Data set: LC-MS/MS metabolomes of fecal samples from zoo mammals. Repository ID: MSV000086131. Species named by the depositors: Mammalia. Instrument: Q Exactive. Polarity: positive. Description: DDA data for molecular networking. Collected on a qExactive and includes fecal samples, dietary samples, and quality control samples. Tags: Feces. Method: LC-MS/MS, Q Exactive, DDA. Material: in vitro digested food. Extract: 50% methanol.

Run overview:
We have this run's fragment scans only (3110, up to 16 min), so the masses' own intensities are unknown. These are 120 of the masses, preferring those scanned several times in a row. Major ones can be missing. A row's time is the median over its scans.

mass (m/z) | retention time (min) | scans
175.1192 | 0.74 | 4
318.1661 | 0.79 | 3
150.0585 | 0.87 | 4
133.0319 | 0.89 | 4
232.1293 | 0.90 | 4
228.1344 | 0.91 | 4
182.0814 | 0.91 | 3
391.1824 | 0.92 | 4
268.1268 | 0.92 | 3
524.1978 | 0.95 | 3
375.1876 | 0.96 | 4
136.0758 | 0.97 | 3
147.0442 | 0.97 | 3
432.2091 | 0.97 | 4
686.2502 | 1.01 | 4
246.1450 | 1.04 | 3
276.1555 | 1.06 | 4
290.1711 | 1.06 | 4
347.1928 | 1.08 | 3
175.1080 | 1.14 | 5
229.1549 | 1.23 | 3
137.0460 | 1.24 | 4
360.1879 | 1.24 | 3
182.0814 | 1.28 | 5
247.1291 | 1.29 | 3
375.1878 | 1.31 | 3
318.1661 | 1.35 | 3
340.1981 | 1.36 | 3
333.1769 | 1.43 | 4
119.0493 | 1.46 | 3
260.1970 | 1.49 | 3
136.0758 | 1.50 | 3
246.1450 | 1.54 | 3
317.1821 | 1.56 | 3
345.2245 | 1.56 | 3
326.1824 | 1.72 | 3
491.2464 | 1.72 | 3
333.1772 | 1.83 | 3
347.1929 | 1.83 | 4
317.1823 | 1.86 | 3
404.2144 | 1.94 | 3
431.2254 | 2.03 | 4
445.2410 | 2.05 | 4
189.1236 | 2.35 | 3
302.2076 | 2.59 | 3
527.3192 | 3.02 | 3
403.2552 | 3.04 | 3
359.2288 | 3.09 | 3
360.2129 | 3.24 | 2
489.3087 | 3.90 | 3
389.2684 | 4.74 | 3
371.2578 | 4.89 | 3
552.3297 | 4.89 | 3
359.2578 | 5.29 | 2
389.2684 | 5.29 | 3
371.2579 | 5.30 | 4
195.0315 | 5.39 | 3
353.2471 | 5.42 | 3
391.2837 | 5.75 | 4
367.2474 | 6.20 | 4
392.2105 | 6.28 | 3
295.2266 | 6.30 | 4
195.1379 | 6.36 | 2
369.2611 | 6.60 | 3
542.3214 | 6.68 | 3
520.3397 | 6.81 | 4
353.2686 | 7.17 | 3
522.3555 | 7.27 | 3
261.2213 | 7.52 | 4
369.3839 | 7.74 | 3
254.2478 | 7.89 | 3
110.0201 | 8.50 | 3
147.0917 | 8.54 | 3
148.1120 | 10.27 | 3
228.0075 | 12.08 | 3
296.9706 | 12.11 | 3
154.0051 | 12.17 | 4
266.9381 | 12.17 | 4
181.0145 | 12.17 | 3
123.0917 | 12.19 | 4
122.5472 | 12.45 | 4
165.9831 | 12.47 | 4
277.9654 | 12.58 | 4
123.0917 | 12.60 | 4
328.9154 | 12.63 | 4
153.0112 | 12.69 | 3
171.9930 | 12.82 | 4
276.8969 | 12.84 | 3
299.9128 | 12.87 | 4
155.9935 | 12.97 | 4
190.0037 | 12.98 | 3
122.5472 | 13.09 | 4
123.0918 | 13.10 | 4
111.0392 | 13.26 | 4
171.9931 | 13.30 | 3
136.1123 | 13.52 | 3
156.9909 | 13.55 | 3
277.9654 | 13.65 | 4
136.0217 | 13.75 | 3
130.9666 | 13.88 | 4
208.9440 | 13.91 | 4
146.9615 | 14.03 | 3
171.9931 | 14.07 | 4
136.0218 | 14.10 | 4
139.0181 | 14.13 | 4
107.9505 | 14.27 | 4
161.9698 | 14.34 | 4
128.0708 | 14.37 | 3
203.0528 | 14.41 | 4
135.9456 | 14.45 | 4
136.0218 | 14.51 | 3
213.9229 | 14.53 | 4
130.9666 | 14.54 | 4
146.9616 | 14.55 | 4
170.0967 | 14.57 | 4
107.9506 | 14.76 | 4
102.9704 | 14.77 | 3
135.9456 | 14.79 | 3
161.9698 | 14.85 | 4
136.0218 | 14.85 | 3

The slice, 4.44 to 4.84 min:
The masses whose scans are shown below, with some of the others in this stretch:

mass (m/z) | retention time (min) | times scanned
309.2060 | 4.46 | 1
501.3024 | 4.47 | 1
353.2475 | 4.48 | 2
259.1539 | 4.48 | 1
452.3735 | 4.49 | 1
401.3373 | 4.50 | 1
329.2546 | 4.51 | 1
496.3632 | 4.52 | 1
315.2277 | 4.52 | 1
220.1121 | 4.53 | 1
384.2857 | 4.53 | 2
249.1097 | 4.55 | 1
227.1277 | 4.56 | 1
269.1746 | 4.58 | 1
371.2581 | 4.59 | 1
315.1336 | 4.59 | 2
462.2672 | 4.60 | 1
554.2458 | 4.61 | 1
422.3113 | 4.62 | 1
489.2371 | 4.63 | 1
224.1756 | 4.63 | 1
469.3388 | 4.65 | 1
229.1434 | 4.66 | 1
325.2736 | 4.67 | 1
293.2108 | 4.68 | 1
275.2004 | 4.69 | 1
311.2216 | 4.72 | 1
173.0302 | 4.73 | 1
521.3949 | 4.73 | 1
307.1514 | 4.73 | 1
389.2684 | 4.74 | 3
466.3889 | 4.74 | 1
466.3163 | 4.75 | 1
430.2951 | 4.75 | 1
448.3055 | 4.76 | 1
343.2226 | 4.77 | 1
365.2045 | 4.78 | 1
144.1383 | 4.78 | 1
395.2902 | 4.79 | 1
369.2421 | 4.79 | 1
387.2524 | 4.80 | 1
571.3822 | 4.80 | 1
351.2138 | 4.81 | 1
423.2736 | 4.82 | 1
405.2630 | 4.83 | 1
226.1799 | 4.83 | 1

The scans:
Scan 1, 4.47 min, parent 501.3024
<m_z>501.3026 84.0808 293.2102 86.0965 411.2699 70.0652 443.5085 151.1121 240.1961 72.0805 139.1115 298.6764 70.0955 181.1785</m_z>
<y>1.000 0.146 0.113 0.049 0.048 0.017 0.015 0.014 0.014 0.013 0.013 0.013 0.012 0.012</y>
Best ion formula, uncertain: C22H41N6O7+. The call may need more than this one scan.
Annotated peaks: 70.0652 C4H8N+; 72.0805 C4H10N+; 84.0808 C5H10N+; 86.0965 C5H12N+; 139.1115 C9H15O+; 151.1121 C10H15O+; 240.1961 C14H26NO2+; 501.3026 C22H41N6O7+ (precursor)

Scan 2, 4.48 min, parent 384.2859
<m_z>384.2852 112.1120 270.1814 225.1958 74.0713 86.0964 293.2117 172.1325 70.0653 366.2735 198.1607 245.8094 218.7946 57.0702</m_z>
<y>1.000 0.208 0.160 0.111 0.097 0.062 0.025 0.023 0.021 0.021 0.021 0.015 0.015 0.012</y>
Likely formula C20H37N3O4 ([M+H]+, ion C20H38N3O4+).
Annotated peaks: 57.0702 C4H9+; 70.0653 C4H8N+; 86.0964 C5H12N+; 112.1120 C7H14N+; 172.1325 C9H18NO2+; 198.1607 C10H20N3O+ (C10H18O3 lost); 225.1958 C13H25N2O+ (C7H13NO3 lost); 270.1814 C13H24N3O3+ (C7H14O lost); 293.2117 C18H29O3+ (C2H9N3O lost); 384.2852 C20H38N3O4+ (precursor)

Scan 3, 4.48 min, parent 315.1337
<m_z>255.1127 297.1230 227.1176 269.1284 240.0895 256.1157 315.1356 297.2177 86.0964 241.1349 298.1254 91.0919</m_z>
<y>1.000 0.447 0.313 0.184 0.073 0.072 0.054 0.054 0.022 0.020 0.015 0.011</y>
Likely formula C17H18N2O4 ([M+H]+, ion C17H19N2O4+).
Annotated peaks: 227.1176 C14H15N2O+ (C3H4O3 lost); 255.1127 C15H15N2O2+ (C2H4O2 lost); 269.1284 C16H17N2O2+ (CH2O2 lost); 297.1230 C17H17N2O3+ (H2O lost); 315.1356 C17H19N2O4+ (precursor)

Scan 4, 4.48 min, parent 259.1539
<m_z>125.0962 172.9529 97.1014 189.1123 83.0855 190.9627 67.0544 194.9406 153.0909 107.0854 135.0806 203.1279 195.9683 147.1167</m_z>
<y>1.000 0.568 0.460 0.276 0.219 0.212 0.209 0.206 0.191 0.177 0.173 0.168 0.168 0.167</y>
Likely formula C13H22O5 ([M+H]+, ion C13H23O5+).
Annotated peaks: 67.0544 C5H7+ (C8H16O5 lost); 83.0855 C6H11+ (C7H12O5 lost); 97.1014 C7H13+ (C6H10O5 lost); 107.0854 C8H11+ (C5H12O5 lost); 125.0962 C8H13O+ (C5H10O4 lost); 135.0806 C9H11O+; 147.1167 C11H15+; 153.0909 C9H13O2+ (C4H10O3 lost); 189.1123 C9H17O4+ (C4H6O lost); 203.1279 C10H19O4+ (C3H4O lost)
Ranked candidates for C13H22O5 [M+H]+: COC(=O)CCCCCCCC(=O)OCC1CO1 (in silico) 0.05; 9-[(3-methyloxiran-2-yl)methoxy]-9-oxononanoic acid, CC1OC1COC(=O)CCCCCCCC(=O)O 0.04; 10-(oxiran-2-ylmethoxy)-10-oxodecanoic acid, O=C(O)CCCCCCCCC(=O)OCC1CO1 0.03; something else 0.88

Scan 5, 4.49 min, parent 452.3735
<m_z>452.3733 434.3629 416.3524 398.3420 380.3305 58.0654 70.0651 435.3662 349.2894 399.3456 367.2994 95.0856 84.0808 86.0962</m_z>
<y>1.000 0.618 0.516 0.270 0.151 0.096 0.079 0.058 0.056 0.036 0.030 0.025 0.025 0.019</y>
Ion formula C27H50NO4+; adduct and structure open.
Annotated peaks: 58.0654 C3H8N+; 70.0651 C4H8N+; 84.0808 C5H10N+; 95.0856 C7H11+; 349.2894 C26H37+; 367.2994 C26H39O+; 380.3305 C27H42N+; 398.3420 C27H44NO+ (3 H2O lost); 416.3524 C27H46NO2+ (2 H2O lost); 434.3629 C27H48NO3+ (H2O lost); 452.3733 C27H50NO4+ (precursor)

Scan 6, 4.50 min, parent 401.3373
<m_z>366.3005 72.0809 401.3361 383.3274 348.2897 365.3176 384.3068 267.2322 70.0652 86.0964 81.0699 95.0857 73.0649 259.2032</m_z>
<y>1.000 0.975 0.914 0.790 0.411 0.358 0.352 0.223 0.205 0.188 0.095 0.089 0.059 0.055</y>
Likely formula C22H44N2O4 ([M+H]+, ion C22H45N2O4+).
Annotated peaks: 70.0652 C4H8N+; 72.0809 C4H10N+; 73.0649 C4H9O+; 81.0699 C6H9+; 86.0964 C5H12N+; 95.0857 C7H11+; 267.2322 C17H31O2+ (C5H14N2O2 lost); 348.2897 C22H38NO2+ (2 H2O + NH3 lost); 365.3176 C22H41N2O2+ (2 H2O lost); 366.3005 C22H40NO3+ (H2O + NH3 lost); 383.3274 C22H43N2O3+ (H2O lost); 401.3361 C22H45N2O4+ (precursor)

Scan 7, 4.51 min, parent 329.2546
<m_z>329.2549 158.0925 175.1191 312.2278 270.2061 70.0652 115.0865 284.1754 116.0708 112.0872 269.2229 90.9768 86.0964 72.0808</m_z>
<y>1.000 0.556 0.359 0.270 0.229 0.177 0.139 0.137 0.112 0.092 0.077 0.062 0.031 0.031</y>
C16H32N4O3, seen as [M+H]+. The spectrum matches C10:0 N-Acyl Arginine, CCCCCCCCCC(=O)NC(CCCN=C(N)N)C(=O)O (MSI level 2).
Annotated peaks: 70.0652 C4H8N+; 72.0808 C4H10N+; 112.0872 C5H10N3+; 115.0865 C5H11N2O+; 116.0708 C5H10NO2+; 158.0925 C6H12N3O2+ (*C(CCCN=C(N)N)C(=O)O); 175.1191 C6H15N4O2+ (*NC(CCCN=C(N)N)C(=O)O); 269.2229 C15H29N2O2+ (CH4N2O lost); 270.2061 C15H28NO3+ (*CCCC(NC(=O)CCCCCCCCC)C(=O)O); 312.2278 C16H30N3O3+ (NH3 lost); 329.2549 C16H33N4O3+ (precursor)

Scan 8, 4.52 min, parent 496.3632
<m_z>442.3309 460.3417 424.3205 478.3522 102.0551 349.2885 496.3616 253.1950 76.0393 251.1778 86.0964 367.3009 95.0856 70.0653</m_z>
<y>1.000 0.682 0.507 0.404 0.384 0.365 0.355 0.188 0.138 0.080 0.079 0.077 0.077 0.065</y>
Likely formula C28H49NO6 ([M+H]+, ion C28H50NO6+).
Annotated peaks: 70.0653 C4H8N+; 76.0393 C2H6NO2+; 86.0964 C5H12N+; 95.0856 C7H11+; 102.0551 C4H8NO2+; 253.1950 C19H25+; 349.2885 C26H37+; 367.3009 C26H39O+; 424.3205 C28H42NO2+; 442.3309 C28H44NO3+ (3 H2O lost); 460.3417 C28H46NO4+ (2 H2O lost); 478.3522 C28H48NO5+ (H2O lost); 496.3616 C28H50NO6+ (precursor)

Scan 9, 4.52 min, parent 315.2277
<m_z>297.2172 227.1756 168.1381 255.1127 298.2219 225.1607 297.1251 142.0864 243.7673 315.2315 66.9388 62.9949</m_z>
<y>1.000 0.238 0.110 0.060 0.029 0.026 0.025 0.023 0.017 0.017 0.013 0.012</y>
Likely formula C16H30N2O4 ([M+H]+, ion C16H31N2O4+).
Annotated peaks: 168.1381 C10H18NO+ (C6H13NO3 lost); 227.1756 C12H23N2O2+ (C4H8O2 lost); 297.2172 C16H29N2O3+ (H2O lost); 315.2315 C16H31N2O4+ (precursor)

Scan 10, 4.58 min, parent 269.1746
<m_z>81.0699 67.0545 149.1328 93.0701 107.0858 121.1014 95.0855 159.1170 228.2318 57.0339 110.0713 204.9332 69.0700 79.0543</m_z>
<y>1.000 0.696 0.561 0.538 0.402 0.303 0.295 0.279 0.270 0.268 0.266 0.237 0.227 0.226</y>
Ion formula C15H25O4+; adduct and structure open.
Annotated peaks: 57.0339 C3H5O+; 67.0545 C5H7+; 69.0700 C5H9+; 79.0543 C6H7+ (C9H18O4 lost); 81.0699 C6H9+ (C9H16O4 lost); 93.0701 C7H9+ (C8H16O4 lost); 95.0855 C7H11+ (C8H14O4 lost); 107.0858 C8H11+ (C7H14O4 lost); 121.1014 C9H13+ (C6H12O4 lost); 149.1328 C11H17+ (C4H8O4 lost); 159.1170 C12H15+

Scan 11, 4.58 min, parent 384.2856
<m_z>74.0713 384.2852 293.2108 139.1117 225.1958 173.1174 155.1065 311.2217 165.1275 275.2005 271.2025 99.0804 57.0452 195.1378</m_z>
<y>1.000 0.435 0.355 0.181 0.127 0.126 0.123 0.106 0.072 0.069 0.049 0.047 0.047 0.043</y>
Best ion formula, uncertain: C20H38N3O4+.
Annotated peaks: 57.0452 C2H5N2+; 99.0804 C6H11O+; 139.1117 C9H15O+; 155.1065 C9H15O2+; 165.1275 C11H17O+; 173.1174 C9H17O3+; 195.1378 C12H19O2+ (C8H19N3O2 lost); 225.1958 C13H25N2O+ (C7H13NO3 lost); 271.2025 C14H27N2O3+ (C6H11NO lost); 275.2005 C18H27O2+; 293.2108 C18H29O3+ (C2H9N3O lost); 311.2217 C18H31O4+ (C2H7N3 lost); 384.2852 C20H38N3O4+ (precursor)

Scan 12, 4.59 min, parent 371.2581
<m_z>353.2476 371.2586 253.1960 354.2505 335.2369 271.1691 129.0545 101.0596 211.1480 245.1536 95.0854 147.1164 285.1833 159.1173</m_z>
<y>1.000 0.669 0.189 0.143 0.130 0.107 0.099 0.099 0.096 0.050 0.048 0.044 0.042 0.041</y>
Ion formula C24H35O3+; adduct and structure open.
Annotated peaks: 95.0854 C7H11+; 101.0596 C5H9O2+; 129.0545 C6H9O3+; 147.1164 C11H15+; 159.1173 C12H15+; 211.1480 C16H19+ (C8H16O3 lost); 245.1536 C16H21O2+ (C8H14O lost); 253.1960 C19H25+ (C5H10O3 lost); 271.1691 C18H23O2+ (C6H12O lost); 335.2369 C24H31O+ (2 H2O lost); 353.2476 C24H33O2+ (H2O lost); 371.2586 C24H35O3+ (precursor)

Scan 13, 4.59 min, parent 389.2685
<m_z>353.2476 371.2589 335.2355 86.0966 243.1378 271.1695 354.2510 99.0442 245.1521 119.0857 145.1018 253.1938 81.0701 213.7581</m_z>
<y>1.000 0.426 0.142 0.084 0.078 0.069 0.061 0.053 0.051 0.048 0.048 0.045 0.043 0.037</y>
Ion formula C24H37O4+; adduct and structure open.
Annotated peaks: 81.0701 C6H9+; 99.0442 C5H7O2+; 119.0857 C9H11+; 145.1018 C11H13+; 243.1378 C16H19O2+ (C8H18O2 lost); 271.1695 C18H23O2+ (C6H14O2 lost); 353.2476 C24H33O2+ (2 H2O lost); 371.2589 C24H35O3+ (H2O lost)

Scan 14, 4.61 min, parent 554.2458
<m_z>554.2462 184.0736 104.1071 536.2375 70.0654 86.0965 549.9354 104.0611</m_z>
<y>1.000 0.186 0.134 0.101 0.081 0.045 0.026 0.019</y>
Small ions: 104.1071 C5H14NO+, 86.0965 C5H12N+, 70.0654 C4H8N+. Formula candidates: C27H37N3NaO8+, score 0.17. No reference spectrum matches.

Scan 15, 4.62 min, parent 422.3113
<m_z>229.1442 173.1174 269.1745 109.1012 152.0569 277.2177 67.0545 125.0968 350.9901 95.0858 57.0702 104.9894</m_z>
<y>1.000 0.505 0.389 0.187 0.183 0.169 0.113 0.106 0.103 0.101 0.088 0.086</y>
Likely formula C21H40O7 ([M+NH4]+, ion C21H44NO7+).
Annotated peaks: 57.0702 C4H9+; 67.0545 C5H7+; 95.0858 C7H11+; 109.1012 C8H13+; 125.0968 C8H13O+; 173.1174 C9H17O3+; 229.1442 C12H21O4+

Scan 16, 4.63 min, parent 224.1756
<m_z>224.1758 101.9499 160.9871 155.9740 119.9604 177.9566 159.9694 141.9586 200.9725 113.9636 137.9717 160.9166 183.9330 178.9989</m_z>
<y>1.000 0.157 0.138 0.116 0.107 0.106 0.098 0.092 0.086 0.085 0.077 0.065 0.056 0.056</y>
No formula scored well. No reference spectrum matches.

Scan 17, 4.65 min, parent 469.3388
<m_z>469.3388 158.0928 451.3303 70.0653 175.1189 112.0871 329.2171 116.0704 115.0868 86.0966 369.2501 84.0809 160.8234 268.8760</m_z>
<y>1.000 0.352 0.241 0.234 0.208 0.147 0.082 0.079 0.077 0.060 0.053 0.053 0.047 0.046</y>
Likely formula C24H44N4O5 ([M+H]+, ion C24H45N4O5+). Likely class: Carboxylic acids and derivatives.
Annotated peaks: 70.0653 C4H8N+; 84.0809 C5H10N+; 86.0966 C5H12N+; 112.0871 C5H10N3+; 115.0868 C5H11N2O+; 116.0704 C5H10NO2+; 158.0928 C6H12N3O2+; 175.1189 C6H15N4O2+; 369.2501 C18H33N4O4+ (C6H12O lost); 469.3388 C24H45N4O5+ (precursor)

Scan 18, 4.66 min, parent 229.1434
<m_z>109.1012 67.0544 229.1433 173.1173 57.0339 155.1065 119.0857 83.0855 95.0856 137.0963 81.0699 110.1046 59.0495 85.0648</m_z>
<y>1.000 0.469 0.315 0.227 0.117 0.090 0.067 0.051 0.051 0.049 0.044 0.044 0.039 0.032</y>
Likely formula C12H20O4 ([M+H]+, ion C12H21O4+).
Annotated peaks: 57.0339 C3H5O+ (C9H16O3 lost); 67.0544 C5H7+ (C7H14O4 lost); 81.0699 C6H9+ (C6H12O4 lost); 83.0855 C6H11+ (C6H10O4 lost); 95.0856 C7H11+ (C5H10O4 lost); 109.1012 C8H13+ (C4H8O4 lost); 119.0857 C9H11+; 137.0963 C9H13O+ (C3H8O3 lost); 155.1065 C9H15O2+ (C3H6O2 lost); 173.1173 C9H17O3+ (C3H4O lost); 229.1433 C12H21O4+ (precursor)

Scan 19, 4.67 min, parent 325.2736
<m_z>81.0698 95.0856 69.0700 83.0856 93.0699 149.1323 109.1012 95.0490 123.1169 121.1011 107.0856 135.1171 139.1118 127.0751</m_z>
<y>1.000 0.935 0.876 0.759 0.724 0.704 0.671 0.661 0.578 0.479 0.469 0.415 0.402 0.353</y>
Likely formula C20H38O4 ([M+H-H2O]+, ion C20H37O3+).
Annotated peaks: 69.0700 C5H9+; 81.0698 C6H9+; 83.0856 C6H11+; 93.0699 C7H9+; 95.0490 C6H7O+; 95.0856 C7H11+; 107.0856 C8H11+; 109.1012 C8H13+; 121.1011 C9H13+; 123.1169 C9H15+; 127.0751 C7H11O2+ (C13H26O lost); 135.1171 C10H15+ (C10H22O3 lost); 139.1118 C9H15O+ (C11H22O2 lost); 149.1323 C11H17+ (C9H20O3 lost)

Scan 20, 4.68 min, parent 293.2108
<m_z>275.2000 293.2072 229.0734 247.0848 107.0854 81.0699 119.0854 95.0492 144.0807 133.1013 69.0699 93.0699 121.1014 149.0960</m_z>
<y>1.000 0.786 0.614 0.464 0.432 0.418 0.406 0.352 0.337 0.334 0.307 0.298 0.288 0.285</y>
Neutral losses: H2O to 275.2000. Small ions: 149.0960 C10H13O+, 133.1013 C10H13+, 121.1014 C9H13+, 119.0854 C9H11+, 107.0854 C8H11+, 95.0492 C6H7O+, 93.0699 C7H9+, 81.0699 C6H9+, 69.0699 C5H9+. No formula scored well. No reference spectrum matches.

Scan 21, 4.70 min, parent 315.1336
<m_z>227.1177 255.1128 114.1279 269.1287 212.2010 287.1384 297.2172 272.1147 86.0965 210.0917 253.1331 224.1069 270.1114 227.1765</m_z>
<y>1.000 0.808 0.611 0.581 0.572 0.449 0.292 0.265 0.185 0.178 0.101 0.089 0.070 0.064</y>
Likely formula C17H18N2O4 ([M+H]+, ion C17H19N2O4+).
Annotated peaks: 86.0965 C5H12N+; 210.0917 C14H12NO+ (C3H7NO3 lost); 224.1069 C15H14NO+ (C2H5NO3 lost); 227.1177 C14H15N2O+ (C3H4O3 lost); 253.1331 C16H17N2O+ (CH2O3 lost); 255.1128 C15H15N2O2+ (C2H4O2 lost); 269.1287 C16H17N2O2+ (CH2O2 lost); 272.1147 C15H16N2O3+•; 287.1384 C16H19N2O3+ (CO lost)
Ranked candidates for C17H18N2O4 [M+H]+: C=CC1=C(C)C(=Cc2[nH]c(C=O)c(CCC(=O)O)c2C)NC1=O 0.13; C=CC1=C(C)C(=O)NC1=Cc1[nH]c(C=O)c(CCC(=O)O)c1C 0.10; something else 0.77

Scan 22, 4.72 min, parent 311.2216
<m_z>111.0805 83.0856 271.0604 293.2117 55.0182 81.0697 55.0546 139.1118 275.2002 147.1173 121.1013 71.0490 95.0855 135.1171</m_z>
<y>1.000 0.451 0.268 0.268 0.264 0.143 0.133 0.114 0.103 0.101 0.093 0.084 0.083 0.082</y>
Ion formula C18H31O4+; adduct and structure open.
Annotated peaks: 55.0182 C3H3O+; 55.0546 C4H7+; 71.0490 C4H7O+; 81.0697 C6H9+; 83.0856 C6H11+; 95.0855 C7H11+; 111.0805 C7H11O+; 121.1013 C9H13+ (C9H18O4 lost); 135.1171 C10H15+ (C8H16O4 lost); 139.1118 C9H15O+ (C9H16O3 lost); 147.1173 C11H15+ (C7H16O4 lost); 275.2002 C18H27O2+ (2 H2O lost); 293.2117 C18H29O3+ (H2O lost)

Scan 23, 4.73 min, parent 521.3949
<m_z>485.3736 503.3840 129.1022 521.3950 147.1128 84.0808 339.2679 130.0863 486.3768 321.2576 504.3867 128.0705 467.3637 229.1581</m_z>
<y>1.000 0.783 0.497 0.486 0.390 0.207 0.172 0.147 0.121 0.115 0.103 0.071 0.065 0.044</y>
Putatively Lys-DCA (C30H52N2O5, [M+H]+): CC(CCC(=O)NC(CCCCN)C(=O)O)C1CCC2C3CCC4CC(O)CCC4(C)C3CC(O)C12C The spectrum does not separate it from Lys-CDCA (CC(CCC(=O)NC(CCCCN)C(=O)O)C1CCC2C3C(O)CC4CC(O)CCC4(C)C3CCC12C).
Annotated peaks: 84.0808 C5H10N+; 128.0705 C6H10NO2+; 129.1022 C6H13N2O+; 130.0863 C6H12NO2+; 147.1128 C6H15N2O2+; 229.1581 C16H21O+; 467.3637 C30H47N2O2+ (3 H2O lost); 485.3736 C30H49N2O3+ (2 H2O lost); 503.3840 C30H51N2O4+ (H2O lost); 521.3950 C30H53N2O5+ (precursor)

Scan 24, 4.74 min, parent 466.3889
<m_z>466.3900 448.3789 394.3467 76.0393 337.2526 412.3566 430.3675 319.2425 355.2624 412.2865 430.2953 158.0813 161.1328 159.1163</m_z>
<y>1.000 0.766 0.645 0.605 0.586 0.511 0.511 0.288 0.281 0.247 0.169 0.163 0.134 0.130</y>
Likely formula C28H51NO4 ([M+H]+, ion C28H52NO4+).
Annotated peaks: 76.0393 C2H6NO2+; 158.0813 C7H12NO3+; 159.1163 C12H15+; 161.1328 C12H17+; 394.3467 C28H44N+; 412.3566 C28H46NO+ (3 H2O lost); 430.3675 C28H48NO2+ (2 H2O lost); 448.3789 C28H50NO3+ (H2O lost); 466.3900 C28H52NO4+ (precursor)

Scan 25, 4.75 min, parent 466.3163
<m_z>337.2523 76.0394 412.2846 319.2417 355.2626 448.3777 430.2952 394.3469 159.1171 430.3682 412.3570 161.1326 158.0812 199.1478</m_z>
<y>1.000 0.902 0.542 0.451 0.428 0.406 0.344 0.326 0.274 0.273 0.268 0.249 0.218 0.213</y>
[M+H]+ of C26H43NO6; best candidate, uncertain: glycohyocholic acid, CC(CCC(=O)NCC(=O)O)C1CCC2C3C(O)C(O)C4CC(O)CCC4(C)C3CCC12C. Likely class: Steroids and steroid derivatives.
Annotated peaks: 76.0394 C2H6NO2+; 158.0812 C7H12NO3+; 159.1171 C12H15+; 161.1326 C12H17+; 199.1478 C15H19+; 319.2417 C24H31+; 337.2523 C24H33O+; 355.2626 C24H35O2+; 412.2846 C26H38NO3+ (3 H2O lost); 430.2952 C26H40NO4+ (2 H2O lost)
Ranked candidates for C26H43NO6 [M+H]+: glycohyocholic acid, CC(CCC(=O)NCC(=O)O)C1CCC2C3C(O)C(O)C4CC(O)CCC4(C)C3CCC12C 0.66; something else 0.34

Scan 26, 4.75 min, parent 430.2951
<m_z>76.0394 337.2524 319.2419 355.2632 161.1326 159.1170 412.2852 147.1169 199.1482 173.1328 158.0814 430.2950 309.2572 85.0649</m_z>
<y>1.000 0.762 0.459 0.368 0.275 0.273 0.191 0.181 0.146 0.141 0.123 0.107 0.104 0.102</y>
Comes out with scan 25, and together they fit one molecule, C26H43NO6, as [M+H]+ there and [M+H-2H2O]+ here. So this ion is probably C26H40NO4+.
Annotated peaks: 76.0394 C2H6NO2+; 85.0649 C5H9O+; 147.1169 C11H15+; 158.0814 C7H12NO3+; 159.1170 C12H15+; 161.1326 C12H17+; 173.1328 C13H17+; 199.1482 C15H19+; 309.2572 C23H33+ (C3H7NO4 lost); 319.2419 C24H31+; 337.2524 C24H33O+ (C2H7NO3 lost); 355.2632 C24H35O2+ (C2H5NO2 lost); 412.2852 C26H38NO3+ (H2O lost); 430.2950 C26H40NO4+ (precursor)

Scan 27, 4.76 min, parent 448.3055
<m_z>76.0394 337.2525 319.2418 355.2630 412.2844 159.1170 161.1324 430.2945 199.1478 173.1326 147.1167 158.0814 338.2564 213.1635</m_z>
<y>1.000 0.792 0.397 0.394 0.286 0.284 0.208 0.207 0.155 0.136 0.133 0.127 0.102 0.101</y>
Elutes with scan 25, and together they fit one molecule, C26H43NO6, as [M+H]+ there and [M+H-H2O]+ here. So this ion is probably C26H42NO5+.
Annotated peaks: 76.0394 C2H6NO2+; 147.1167 C11H15+; 158.0814 C7H12NO3+; 159.1170 C12H15+; 161.1324 C12H17+; 173.1326 C13H17+; 199.1478 C15H19+; 213.1635 C16H21+; 319.2418 C24H31+; 337.2525 C24H33O+; 355.2630 C24H35O2+ (C2H7NO3 lost); 412.2844 C26H38NO3+ (2 H2O lost); 430.2945 C26H40NO4+ (H2O lost)
Ranked candidates for C26H41NO5 [M+H]+: 7-oxo-glycolithocholate, CC(CCC(=O)NCC(=O)O)C1CCC2C3C(=O)CC4CC(O)CCC4(C)C3CCC12C 0.18; CC(CCC(=O)NCC(=O)O)C1CCC2C3CC(=O)C4CC(O)CCC4(C)C3CCC12C (in silico) 0.03; something else 0.79

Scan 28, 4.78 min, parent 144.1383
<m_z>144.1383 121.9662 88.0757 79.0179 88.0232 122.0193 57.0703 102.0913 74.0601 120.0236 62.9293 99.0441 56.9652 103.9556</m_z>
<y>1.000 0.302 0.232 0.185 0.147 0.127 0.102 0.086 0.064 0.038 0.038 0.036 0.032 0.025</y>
Likely formula C8H17NO ([M+H]+, ion C8H18NO+).

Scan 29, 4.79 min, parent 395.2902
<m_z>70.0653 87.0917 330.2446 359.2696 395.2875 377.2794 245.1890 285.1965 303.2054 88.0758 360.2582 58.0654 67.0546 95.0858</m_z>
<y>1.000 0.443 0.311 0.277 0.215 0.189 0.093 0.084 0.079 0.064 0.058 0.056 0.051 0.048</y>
Likely formula C22H38N2O4 ([M+H]+, ion C22H39N2O4+).
Annotated peaks: 58.0654 C3H8N+; 67.0546 C5H7+; 70.0653 C4H8N+; 87.0917 C4H11N2+; 88.0758 C4H10NO+; 95.0858 C7H11+; 359.2696 C22H35N2O2+ (2 H2O lost); 377.2794 C22H37N2O3+ (H2O lost); 395.2875 C22H39N2O4+ (precursor)

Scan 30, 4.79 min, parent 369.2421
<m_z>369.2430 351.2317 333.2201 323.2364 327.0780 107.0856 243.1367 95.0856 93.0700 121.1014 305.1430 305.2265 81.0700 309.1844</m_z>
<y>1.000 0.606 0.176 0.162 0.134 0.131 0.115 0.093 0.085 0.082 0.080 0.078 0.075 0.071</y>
Ion formula C24H33O3+; adduct and structure open.
Annotated peaks: 81.0700 C6H9+; 93.0700 C7H9+; 95.0856 C7H11+; 107.0856 C8H11+; 121.1014 C9H13+; 305.2265 C23H29+ (CH2O2 + H2O lost); 309.1844 C21H25O2+ (C3H8O lost); 323.2364 C23H31O+ (CH2O2 lost); 351.2317 C24H31O2+ (H2O lost); 369.2430 C24H33O3+ (precursor)

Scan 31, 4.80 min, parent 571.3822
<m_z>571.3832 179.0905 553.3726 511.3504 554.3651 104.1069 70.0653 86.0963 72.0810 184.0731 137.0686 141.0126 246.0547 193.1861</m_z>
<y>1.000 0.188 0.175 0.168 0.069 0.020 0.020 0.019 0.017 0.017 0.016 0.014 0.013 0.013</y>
Formula C30H52N4O5, ion [M+Na]+. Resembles Arg-UDCA (CC(CCC(=O)NC(CCCN=C(N)N)C(=O)O)C1CCC2C3C(O)CC4CC(O)CCC4(C)C3CCC12C) but not peak for peak; possibly an isomer. Could also be Arg-HDCA (CC(CCC(=O)NC(CCCN=C(N)N)C(=O)O)C1CCC2C3CC(O)C4CC(O)CCC4(C)C3CCC12C).
Annotated peaks: 137.0686 C5H10N2NaO+; 511.3504 C29H48N2NaO4+ (CH4N2O lost); 553.3726 C30H50N4NaO4+ (H2O lost); 571.3832 C30H52N4NaO5+ (precursor)

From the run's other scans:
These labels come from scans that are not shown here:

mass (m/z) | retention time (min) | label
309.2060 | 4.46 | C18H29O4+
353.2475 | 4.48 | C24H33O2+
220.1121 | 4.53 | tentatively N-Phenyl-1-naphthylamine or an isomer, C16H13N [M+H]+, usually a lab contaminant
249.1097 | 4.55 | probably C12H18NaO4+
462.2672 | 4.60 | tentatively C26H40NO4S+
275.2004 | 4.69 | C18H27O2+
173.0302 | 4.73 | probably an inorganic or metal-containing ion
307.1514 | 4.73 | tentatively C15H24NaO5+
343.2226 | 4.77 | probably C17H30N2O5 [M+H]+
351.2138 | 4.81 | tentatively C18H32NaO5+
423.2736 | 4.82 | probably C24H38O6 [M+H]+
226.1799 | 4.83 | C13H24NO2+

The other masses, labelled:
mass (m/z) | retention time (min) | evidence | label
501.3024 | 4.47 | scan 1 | tentatively C22H41N6O7+
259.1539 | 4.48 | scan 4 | probably C13H22O5 [M+H]+
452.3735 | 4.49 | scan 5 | C27H50NO4+
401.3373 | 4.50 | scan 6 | probably C22H44N2O4 [M+H]+
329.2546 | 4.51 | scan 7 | putatively C10:0 N-Acyl Arginine, C16H32N4O3 [M+H]+
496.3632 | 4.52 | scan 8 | probably C28H49NO6 [M+H]+
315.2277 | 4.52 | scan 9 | probably C16H30N2O4 [M+H]+
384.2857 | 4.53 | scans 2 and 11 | probably C20H37N3O4 [M+H]+
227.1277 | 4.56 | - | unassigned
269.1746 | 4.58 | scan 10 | C15H25O4+
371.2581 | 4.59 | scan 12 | C24H35O3+
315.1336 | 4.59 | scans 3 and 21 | probably C17H18N2O4 [M+H]+
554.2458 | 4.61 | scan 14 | unassigned
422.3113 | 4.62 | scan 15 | probably C21H40O7 [M+NH4]+
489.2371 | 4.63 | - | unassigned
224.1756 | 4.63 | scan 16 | unassigned
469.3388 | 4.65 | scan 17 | probably C24H44N4O5 [M+H]+
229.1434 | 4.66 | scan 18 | probably C12H20O4 [M+H]+
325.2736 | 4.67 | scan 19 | probably C20H38O4 [M+H-H2O]+
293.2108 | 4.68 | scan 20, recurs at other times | unassigned (perhaps background, or a peak's tail)
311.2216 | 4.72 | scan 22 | C18H31O4+
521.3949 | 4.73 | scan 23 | putatively Lys-DCA or an isomer, C30H52N2O5 [M+H]+
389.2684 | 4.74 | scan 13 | C24H37O4+
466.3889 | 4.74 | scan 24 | probably C28H51NO4 [M+H]+
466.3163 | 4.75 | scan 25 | tentatively glycohyocholic acid, C26H43NO6 [M+H]+
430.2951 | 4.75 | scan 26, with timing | probably [M+H-2H2O]+ of the molecule that gives 466.3163 (tentatively glycohyocholic acid)
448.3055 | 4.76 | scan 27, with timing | probably [M+H-H2O]+ of the molecule that gives 466.3163 (tentatively glycohyocholic acid)
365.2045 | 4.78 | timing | probably [M+Na]+ of the molecule that gives 343.2226 (C17H30N2O5)
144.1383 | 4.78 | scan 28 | probably C8H17NO [M+H]+
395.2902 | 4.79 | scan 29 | probably C22H38N2O4 [M+H]+
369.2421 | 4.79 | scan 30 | C24H33O3+
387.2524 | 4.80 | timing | probably [M+H-2H2O]+ of the molecule that gives 423.2736 (C24H38O6)
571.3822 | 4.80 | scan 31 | tentatively Arg-UDCA or an isomer, C30H52N4O5 [M+Na]+
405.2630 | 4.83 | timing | probably [M+H-H2O]+ of the molecule that gives 423.2736 (C24H38O6)

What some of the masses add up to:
- At 4.75 min, 3 masses probably come from one molecule, tentatively glycohyocholic acid (C26H43NO6): 466.3163 [M+H]+, 448.3055 [M+H-H2O]+ and 430.2951 [M+H-2H2O]+.
- At 4.77 min, 2 masses probably come from one molecule, C17H30N2O5: 343.2226 [M+H]+ and 365.2045 [M+Na]+.
- At 4.82 min, 3 masses probably come from one molecule, C24H38O6: 423.2736 [M+H]+, 405.2630 [M+H-H2O]+ and 387.2524 [M+H-2H2O]+.